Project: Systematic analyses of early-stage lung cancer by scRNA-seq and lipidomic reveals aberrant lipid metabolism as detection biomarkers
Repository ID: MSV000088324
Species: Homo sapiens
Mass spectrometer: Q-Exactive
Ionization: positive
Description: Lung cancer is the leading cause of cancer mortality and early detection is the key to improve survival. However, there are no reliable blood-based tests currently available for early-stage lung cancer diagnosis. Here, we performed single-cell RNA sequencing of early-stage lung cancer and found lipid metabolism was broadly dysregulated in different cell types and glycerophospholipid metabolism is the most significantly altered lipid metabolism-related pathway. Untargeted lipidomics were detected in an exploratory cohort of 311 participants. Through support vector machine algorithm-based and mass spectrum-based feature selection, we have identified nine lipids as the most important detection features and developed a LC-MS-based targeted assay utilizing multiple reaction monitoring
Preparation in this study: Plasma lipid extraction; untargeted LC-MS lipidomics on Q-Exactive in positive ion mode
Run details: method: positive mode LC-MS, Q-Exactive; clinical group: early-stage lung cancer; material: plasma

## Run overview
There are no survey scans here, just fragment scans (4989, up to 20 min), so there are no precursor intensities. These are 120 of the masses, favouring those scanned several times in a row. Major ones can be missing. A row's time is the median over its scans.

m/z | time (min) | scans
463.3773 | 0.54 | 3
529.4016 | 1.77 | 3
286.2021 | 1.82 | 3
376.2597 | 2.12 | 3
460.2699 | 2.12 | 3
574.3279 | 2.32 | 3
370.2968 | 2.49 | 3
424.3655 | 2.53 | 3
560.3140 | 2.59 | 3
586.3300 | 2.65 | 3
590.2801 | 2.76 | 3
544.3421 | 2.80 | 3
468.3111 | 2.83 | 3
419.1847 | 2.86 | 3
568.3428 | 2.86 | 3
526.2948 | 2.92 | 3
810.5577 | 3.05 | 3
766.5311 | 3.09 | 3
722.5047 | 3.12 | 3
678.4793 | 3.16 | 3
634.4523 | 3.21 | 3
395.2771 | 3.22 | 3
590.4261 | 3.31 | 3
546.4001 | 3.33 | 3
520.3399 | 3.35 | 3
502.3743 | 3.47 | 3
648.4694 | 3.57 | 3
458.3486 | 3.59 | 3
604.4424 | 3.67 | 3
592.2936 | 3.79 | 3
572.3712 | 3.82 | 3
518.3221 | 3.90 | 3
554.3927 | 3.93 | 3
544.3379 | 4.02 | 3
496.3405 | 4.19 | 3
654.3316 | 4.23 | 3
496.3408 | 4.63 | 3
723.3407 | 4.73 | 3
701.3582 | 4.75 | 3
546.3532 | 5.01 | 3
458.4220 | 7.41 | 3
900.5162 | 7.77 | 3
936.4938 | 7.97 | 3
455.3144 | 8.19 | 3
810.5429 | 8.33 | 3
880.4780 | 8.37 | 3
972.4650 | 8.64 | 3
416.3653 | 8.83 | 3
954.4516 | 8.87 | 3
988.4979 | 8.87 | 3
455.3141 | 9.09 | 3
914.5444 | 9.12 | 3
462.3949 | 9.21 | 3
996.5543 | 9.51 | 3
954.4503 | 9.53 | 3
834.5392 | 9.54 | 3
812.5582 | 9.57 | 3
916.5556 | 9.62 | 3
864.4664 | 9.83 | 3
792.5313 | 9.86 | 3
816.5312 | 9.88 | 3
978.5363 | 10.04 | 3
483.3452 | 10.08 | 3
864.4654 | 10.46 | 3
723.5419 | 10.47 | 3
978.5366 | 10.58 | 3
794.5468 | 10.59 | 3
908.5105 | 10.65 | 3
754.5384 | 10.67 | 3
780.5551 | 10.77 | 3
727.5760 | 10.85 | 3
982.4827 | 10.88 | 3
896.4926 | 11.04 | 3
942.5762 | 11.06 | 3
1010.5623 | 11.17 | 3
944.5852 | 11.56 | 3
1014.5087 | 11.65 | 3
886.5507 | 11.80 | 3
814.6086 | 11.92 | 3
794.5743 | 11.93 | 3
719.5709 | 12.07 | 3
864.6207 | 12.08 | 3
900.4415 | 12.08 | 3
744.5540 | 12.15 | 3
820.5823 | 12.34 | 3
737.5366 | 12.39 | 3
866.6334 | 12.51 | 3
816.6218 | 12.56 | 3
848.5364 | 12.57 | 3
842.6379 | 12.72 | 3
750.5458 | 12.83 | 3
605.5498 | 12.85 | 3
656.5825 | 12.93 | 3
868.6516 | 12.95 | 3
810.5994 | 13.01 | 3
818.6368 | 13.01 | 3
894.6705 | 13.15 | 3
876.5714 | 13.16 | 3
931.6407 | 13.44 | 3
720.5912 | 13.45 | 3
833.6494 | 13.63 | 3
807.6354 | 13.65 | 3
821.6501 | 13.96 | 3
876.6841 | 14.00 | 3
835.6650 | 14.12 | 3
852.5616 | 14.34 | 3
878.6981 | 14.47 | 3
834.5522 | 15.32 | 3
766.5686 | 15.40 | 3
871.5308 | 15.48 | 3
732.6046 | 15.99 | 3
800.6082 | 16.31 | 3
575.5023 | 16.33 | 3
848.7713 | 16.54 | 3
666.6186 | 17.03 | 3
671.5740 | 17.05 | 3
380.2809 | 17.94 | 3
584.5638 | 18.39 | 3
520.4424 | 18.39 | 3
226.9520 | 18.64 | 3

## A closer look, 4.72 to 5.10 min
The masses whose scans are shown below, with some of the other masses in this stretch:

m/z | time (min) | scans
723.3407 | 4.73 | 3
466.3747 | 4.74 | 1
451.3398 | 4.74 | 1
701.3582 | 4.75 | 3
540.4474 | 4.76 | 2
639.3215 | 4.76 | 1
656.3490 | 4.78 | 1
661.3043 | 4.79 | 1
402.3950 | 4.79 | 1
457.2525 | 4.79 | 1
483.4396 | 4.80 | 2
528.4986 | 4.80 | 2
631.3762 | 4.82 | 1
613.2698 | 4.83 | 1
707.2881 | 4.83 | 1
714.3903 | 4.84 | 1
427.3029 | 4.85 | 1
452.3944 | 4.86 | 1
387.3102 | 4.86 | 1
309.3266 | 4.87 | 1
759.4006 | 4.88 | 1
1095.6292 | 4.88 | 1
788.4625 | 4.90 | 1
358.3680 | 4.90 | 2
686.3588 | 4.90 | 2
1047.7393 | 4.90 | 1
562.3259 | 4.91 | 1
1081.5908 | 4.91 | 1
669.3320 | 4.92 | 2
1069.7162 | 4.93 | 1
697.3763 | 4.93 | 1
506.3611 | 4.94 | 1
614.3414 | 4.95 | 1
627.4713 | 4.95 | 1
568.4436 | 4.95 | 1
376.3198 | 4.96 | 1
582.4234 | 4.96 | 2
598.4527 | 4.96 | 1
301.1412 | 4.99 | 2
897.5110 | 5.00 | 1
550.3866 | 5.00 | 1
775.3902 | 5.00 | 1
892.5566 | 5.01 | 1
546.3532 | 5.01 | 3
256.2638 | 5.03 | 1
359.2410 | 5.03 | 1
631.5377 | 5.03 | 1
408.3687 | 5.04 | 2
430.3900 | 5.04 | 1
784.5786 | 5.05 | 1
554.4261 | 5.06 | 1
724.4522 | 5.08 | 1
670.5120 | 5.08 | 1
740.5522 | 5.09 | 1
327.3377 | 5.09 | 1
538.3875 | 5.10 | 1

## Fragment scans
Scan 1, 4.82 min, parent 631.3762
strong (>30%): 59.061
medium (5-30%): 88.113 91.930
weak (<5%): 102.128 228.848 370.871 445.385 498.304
Fragments with one fitting formula: 88.113 C5H14N+, 59.061 C2H7N2+.

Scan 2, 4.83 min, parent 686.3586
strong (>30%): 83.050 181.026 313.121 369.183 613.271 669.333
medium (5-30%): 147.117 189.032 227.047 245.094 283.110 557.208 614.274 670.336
C34H58NO9P2+; most likely C34H54O9P2 as [M+NH4]+. No structure assigned.
Peaks: 83.050 C5H7O+; 147.117 C11H15+; 181.026 C5H10O5P+; 189.032 C7H10O4P+; 227.047 C10H12O4P+; 245.094 C11H18O4P+; 283.110 C14H20O4P+; 313.121 C15H22O5P+; 369.183 C19H30O5P+; 557.208 C26H39O9P2+; 613.271 C30H47O9P2+; 669.333 C34H55O9P2+

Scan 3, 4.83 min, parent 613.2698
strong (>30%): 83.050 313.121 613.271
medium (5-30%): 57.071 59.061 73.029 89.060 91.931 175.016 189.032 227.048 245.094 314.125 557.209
Mass differences fit C4H8 to 557.209. Fragments with one fitting formula: 89.060 C4H9O2+, 73.029 C3H5O2+, 59.061 C2H7N2+, 57.071 C4H9+.

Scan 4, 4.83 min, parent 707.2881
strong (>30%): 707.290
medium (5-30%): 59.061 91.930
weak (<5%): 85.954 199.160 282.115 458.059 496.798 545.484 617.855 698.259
Appears at about the same time as scan 2, and together they fit one molecule, C34H54O9P2, as [M+NH4]+ there and [M+K]+ here. So this ion is probably C34H54KO9P2+.

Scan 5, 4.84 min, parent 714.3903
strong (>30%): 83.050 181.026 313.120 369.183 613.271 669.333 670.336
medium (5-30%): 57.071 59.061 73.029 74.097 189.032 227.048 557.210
Mass differences fit C2H7N to 669.333. Fragments with one fitting formula: 74.097 C4H12N+, 73.029 C3H5O2+, 59.061 C2H7N2+, 57.071 C4H9+.

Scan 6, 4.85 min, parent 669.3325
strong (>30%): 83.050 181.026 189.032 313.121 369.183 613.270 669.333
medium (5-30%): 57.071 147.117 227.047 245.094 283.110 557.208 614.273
Comes out with scan 2, and together they fit one molecule, C34H54O9P2, as [M+NH4]+ there and [M+H]+ here. The ion is then C34H55O9P2+.
Possible structures for C34H54O9P2 [M+H]+ (probability): COP(=O)(OCC1(CO)COP(=O)(Oc2ccc(C(C)(C)C)cc2C(C)(C)C)OC1)Oc1ccc(C(C)(C)C)cc1C(C)(C)C (in silico) 19%; other 81%
Peaks: 57.071 C4H9+; 83.050 C5H7O+; 147.117 C11H15+; 181.026 C5H10O5P+; 189.032 C7H10O4P+; 227.047 C10H12O4P+; 245.094 C11H18O4P+; 283.110 C14H20O4P+; 313.121 C15H22O5P+; 369.183 C19H30O5P+; 557.208 C26H39O9P2+; 613.270 C30H47O9P2+; 669.333 precursor

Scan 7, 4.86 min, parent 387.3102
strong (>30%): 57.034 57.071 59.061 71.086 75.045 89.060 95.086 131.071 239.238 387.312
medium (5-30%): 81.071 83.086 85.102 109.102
C22H43O5+; most likely C22H42O5 as [M+H]+. No structure assigned.
Peaks: 57.034 C3H5O+; 57.071 C4H9+; 71.086 C5H11+; 75.045 C3H7O2+; 81.071 C6H9+; 83.086 C6H11+; 85.102 C6H13+; 95.086 C7H11+; 109.102 C8H13+; 131.071 C6H11O3+; 239.238 C16H31O+; 387.312 precursor

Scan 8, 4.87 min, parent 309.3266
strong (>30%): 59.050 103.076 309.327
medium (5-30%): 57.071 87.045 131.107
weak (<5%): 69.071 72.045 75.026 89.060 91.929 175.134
Best ion formula, uncertain: C20H41N2+. This ion alone may not settle the call. Some main peaks are unassigned, so the spectrum may be mixed.

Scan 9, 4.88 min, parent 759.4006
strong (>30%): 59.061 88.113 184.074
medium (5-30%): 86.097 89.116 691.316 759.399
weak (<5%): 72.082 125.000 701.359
Fragments with one fitting formula: 88.113 C5H14N+, 86.097 C5H12N+, 59.061 C2H7N2+.

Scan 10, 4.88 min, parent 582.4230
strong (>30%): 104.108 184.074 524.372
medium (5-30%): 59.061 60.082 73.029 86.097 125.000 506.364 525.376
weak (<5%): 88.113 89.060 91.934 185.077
Fragments with one fitting formula: 104.108 C5H14NO+, 86.097 C5H12N+, 73.029 C3H5O2+, 60.082 C3H10N+, 59.061 C2H7N2+. Often a marker: 104.108 (choline); isomers are possible.

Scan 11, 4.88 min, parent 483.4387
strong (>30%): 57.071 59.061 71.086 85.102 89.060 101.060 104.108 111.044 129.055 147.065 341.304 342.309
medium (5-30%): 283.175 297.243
Best ion formula, uncertain: C30H59O4+. Class: Fatty Acyls. A better scan would help confirm this.
Peaks: 57.071 C4H9+; 71.086 C5H11+; 85.102 C6H13+; 101.060 C5H9O2+; 111.044 C6H7O2+; 129.055 C6H9O3+; 147.065 C6H11O4+; 297.243 C18H33O3+

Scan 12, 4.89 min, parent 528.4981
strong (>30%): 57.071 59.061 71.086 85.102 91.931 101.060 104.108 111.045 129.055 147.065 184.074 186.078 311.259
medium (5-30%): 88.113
Ranked ion formulas (unconfirmed): C32H66NO4+, score 0.89. If C32H66NO4+: assigned ions: 147.065 C6H11O4+, 129.055 C6H9O3+, 111.045 C6H7O2+, 101.060 C5H9O2+, 85.102 C6H13+, 71.086 C5H11+, 57.071 C4H9+.

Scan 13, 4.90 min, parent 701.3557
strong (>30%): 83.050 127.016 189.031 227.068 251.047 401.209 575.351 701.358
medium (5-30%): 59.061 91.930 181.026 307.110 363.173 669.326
C35H59O10P2+; most likely C35H58O10P2 as [M+H]+. No structure assigned.
Possible structures for C35H58O10P2 [M+H]+ (probability): COP(=O)(OC)OCC(CO)(CO)COP(=O)(Oc1ccc(C(C)(C)C)cc1C(C)(C)C)Oc1ccc(C(C)(C)C)cc1C(C)(C)C (in silico) 20%; other 80%
Peaks: 83.050 C5H7O+; 127.016 C2H8O4P+; 181.026 C5H10O5P+; 189.031 C7H10O4P+; 227.068 C7H16O6P+; 401.209 C20H34O6P+; 701.358 precursor

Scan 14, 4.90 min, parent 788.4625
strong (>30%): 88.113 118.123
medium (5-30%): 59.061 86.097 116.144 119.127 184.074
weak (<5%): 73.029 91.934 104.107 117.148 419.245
Fragments with one fitting formula: 118.123 C6H16NO+, 116.144 C7H18N+, 88.113 C5H14N+, 86.097 C5H12N+, 59.061 C2H7N2+.

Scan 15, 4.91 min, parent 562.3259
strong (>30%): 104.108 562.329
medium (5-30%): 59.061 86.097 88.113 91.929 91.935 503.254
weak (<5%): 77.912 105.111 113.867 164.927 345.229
A weak lead: LPC 18:0, C26H54NO7P, [M+K]+.
Peaks: 86.097 C5H12N+; 88.113 C5H14N+; 104.108 C5H14NO+; 503.254 C23H45KO7P+; 562.329 precursor

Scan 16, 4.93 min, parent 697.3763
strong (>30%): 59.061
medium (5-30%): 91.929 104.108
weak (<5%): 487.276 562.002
Fragments with one fitting formula: 104.108 C5H14NO+, 59.061 C2H7N2+.

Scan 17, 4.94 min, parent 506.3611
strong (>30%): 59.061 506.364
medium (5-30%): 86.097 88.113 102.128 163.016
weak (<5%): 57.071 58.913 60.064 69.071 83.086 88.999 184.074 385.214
Best ion formula, uncertain: C26H53NO6P+. Some main peaks are unassigned, so the spectrum may be mixed.

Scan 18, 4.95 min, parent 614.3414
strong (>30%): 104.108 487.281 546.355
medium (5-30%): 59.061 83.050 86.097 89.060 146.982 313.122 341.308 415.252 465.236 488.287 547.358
Fragments with one fitting formula: 104.108 C5H14NO+, 89.060 C4H9O2+, 86.097 C5H12N+, 59.061 C2H7N2+. Often a marker: 104.108 (choline), 86.097 (leucine or isoleucine immonium); isomers are possible.

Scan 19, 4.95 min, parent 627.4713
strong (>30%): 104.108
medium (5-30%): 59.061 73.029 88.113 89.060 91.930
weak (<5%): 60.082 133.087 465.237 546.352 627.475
Fragments with one fitting formula: 104.108 C5H14NO+, 89.060 C4H9O2+, 88.113 C5H14N+, 73.029 C3H5O2+, 59.061 C2H7N2+. Often a marker: 104.108 (choline); isomers are possible.

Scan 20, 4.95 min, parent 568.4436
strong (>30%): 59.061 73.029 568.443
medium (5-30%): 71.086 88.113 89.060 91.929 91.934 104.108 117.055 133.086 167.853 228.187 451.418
Fragments with one fitting formula: 117.055 C5H9O3+, 104.108 C5H14NO+, 89.060 C4H9O2+, 88.113 C5H14N+, 73.029 C3H5O2+, 71.086 C5H11+, 59.061 C2H7N2+. Often a marker: 104.108 (choline), 89.060 (polyethylene glycol unit); isomers are possible.

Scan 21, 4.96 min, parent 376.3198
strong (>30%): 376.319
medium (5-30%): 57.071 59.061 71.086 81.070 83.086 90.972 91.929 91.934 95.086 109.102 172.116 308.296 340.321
Fragments with one fitting formula: 109.102 C8H13+, 95.086 C7H11+, 83.086 C6H11+, 81.070 C6H9+, 71.086 C5H11+, 59.061 C2H7N2+, 57.071 C4H9+.

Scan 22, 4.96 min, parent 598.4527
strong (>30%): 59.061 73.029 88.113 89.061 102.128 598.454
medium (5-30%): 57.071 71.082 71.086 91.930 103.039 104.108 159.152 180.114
Fragments with one fitting formula: 104.108 C5H14NO+, 103.039 C4H7O3+, 102.128 C6H16N+, 89.061 C4H9O2+, 88.113 C5H14N+, 73.029 C3H5O2+, 71.086 C5H11+, 59.061 C2H7N2+, 57.071 C4H9+. Often a marker: 89.061 (polyethylene glycol unit); isomers are possible.

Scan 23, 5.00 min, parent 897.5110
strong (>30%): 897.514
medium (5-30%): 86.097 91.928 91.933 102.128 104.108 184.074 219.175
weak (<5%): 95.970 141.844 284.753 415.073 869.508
Fragments with one fitting formula: 104.108 C5H14NO+, 102.128 C6H16N+, 86.097 C5H12N+. Often a marker: 104.108 (choline); isomers are possible.

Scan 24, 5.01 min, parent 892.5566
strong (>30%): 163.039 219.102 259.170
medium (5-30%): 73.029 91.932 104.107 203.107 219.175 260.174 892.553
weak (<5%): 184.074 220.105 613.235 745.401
Fragments with one fitting formula: 104.107 C5H14NO+, 73.029 C3H5O2+.

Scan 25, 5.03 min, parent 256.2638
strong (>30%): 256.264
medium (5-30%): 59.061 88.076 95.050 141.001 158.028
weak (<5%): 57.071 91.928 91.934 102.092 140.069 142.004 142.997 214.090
Best ion formula, uncertain: C16H34NO+.

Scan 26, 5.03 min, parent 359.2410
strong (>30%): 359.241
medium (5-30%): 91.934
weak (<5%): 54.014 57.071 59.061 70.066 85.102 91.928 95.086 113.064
Fragments with one fitting formula: 95.086 C7H11+, 85.102 C6H13+, 70.066 C4H8N+, 59.061 C2H7N2+, 57.071 C4H9+. Often a marker: 70.066 (proline immonium); isomers are possible.

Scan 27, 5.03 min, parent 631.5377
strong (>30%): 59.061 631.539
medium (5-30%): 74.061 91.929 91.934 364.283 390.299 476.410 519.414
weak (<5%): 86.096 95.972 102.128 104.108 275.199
Fragments with one fitting formula: 104.108 C5H14NO+, 102.128 C6H16N+, 86.096 C5H12N+, 74.061 C3H8NO+, 59.061 C2H7N2+. Ranked ion formulas (unconfirmed): C34H71N4O6+, score 0.08.

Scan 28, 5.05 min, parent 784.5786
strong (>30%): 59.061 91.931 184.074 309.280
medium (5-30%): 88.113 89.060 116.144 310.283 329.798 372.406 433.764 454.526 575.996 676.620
Fragments with one fitting formula: 116.144 C7H18N+, 89.060 C4H9O2+, 88.113 C5H14N+, 59.061 C2H7N2+. Often a marker: 89.060 (polyethylene glycol unit); isomers are possible.

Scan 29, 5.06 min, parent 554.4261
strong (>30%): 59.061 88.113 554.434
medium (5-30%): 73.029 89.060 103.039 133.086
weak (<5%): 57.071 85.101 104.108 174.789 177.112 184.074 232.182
Fragments with one fitting formula: 103.039 C4H7O3+, 89.060 C4H9O2+, 88.113 C5H14N+, 73.029 C3H5O2+, 59.061 C2H7N2+. Often a marker: 89.060 (polyethylene glycol unit); isomers are possible.

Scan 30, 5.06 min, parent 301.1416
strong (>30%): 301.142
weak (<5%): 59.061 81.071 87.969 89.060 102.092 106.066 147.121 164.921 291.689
Fragments with one fitting formula: 106.066 C7H8N+, 89.060 C4H9O2+, 81.071 C6H9+, 59.061 C2H7N2+. Often a marker: 89.060 (polyethylene glycol unit); isomers are possible.

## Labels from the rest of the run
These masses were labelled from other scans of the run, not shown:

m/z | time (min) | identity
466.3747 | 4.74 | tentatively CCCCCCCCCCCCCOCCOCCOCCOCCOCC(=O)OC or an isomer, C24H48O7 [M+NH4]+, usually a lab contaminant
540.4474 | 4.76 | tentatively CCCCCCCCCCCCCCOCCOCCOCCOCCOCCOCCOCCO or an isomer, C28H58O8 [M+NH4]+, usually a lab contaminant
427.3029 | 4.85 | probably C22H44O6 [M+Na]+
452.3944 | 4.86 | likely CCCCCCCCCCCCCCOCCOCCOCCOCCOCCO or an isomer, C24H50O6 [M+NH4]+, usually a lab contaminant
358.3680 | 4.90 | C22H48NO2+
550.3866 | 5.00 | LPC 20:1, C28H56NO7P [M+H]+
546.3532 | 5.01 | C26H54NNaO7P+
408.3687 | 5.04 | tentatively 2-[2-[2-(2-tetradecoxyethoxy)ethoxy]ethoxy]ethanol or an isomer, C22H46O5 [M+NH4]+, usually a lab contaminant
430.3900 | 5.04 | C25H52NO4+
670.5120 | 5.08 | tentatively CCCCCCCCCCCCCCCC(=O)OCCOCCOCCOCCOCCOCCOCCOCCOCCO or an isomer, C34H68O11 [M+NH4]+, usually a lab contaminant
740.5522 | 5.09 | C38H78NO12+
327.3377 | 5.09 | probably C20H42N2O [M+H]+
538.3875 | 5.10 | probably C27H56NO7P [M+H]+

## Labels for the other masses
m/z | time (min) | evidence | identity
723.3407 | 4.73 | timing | probably [M+Na]+ of the molecule that gives 701.3582 (C35H58O10P2)
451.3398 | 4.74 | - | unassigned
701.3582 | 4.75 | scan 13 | probably C35H58O10P2 [M+H]+
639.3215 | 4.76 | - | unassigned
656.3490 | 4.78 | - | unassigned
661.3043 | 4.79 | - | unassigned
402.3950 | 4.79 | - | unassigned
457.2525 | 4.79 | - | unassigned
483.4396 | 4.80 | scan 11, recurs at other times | tentatively C30H59O4+ (perhaps background, or a peak's tail)
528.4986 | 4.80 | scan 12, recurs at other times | unassigned (perhaps background, or a peak's tail)
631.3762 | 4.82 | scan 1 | unassigned
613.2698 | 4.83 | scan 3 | unassigned
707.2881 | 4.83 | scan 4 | tentatively C34H54KO9P2+
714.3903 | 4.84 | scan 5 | unassigned
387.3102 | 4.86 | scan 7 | probably C22H42O5 [M+H]+
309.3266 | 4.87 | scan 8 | tentatively C20H41N2+ (the spectrum may be mixed)
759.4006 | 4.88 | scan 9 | unassigned
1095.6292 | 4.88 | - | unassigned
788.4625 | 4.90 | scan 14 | unassigned
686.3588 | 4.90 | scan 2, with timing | probably [M+NH4]+ of the molecule that gives 669.3320 (C34H54O9P2)
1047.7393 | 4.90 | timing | probably [2M+H]+ of the molecule that gives 562.3259 (tentatively LPC 18:0)
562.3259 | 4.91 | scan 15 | tentatively LPC 18:0, C26H54NO7P [M+K]+
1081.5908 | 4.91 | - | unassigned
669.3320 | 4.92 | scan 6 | probably C34H54O9P2 [M+H]+
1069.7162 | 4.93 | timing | probably [2M+Na]+ of the molecule that gives 562.3259 (tentatively LPC 18:0)
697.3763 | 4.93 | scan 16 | unassigned
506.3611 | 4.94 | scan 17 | tentatively C26H53NO6P+ (the spectrum may be mixed)
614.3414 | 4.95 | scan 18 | unassigned
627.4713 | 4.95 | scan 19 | unassigned
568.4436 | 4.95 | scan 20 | unassigned
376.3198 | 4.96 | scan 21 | unassigned
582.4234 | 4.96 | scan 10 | unassigned
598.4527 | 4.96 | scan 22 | unassigned
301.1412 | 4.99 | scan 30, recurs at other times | unassigned (perhaps background, or a peak's tail)
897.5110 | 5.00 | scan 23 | unassigned
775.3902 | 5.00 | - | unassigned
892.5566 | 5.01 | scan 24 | unassigned
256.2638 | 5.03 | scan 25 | tentatively C16H34NO+
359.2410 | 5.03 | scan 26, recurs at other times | unassigned (perhaps background, or a peak's tail)
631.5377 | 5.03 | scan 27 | unassigned
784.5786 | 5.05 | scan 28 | unassigned
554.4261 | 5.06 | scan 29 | unassigned
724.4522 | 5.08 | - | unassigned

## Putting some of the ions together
- At 4.75 min, 2 masses probably come from one molecule, C35H58O10P2: 701.3582 [M+H]+ and 723.3407 [M+Na]+.
- At 4.91 min, 3 masses probably come from one molecule, tentatively LPC 18:0 (C26H54NO7P): 562.3259 [M+K]+, 1047.7393 [2M+H]+ and 1069.7162 [2M+Na]+.
- At 4.92 min, 2 masses probably come from one molecule, C34H54O9P2: 669.3320 [M+H]+ and 686.3588 [M+NH4]+.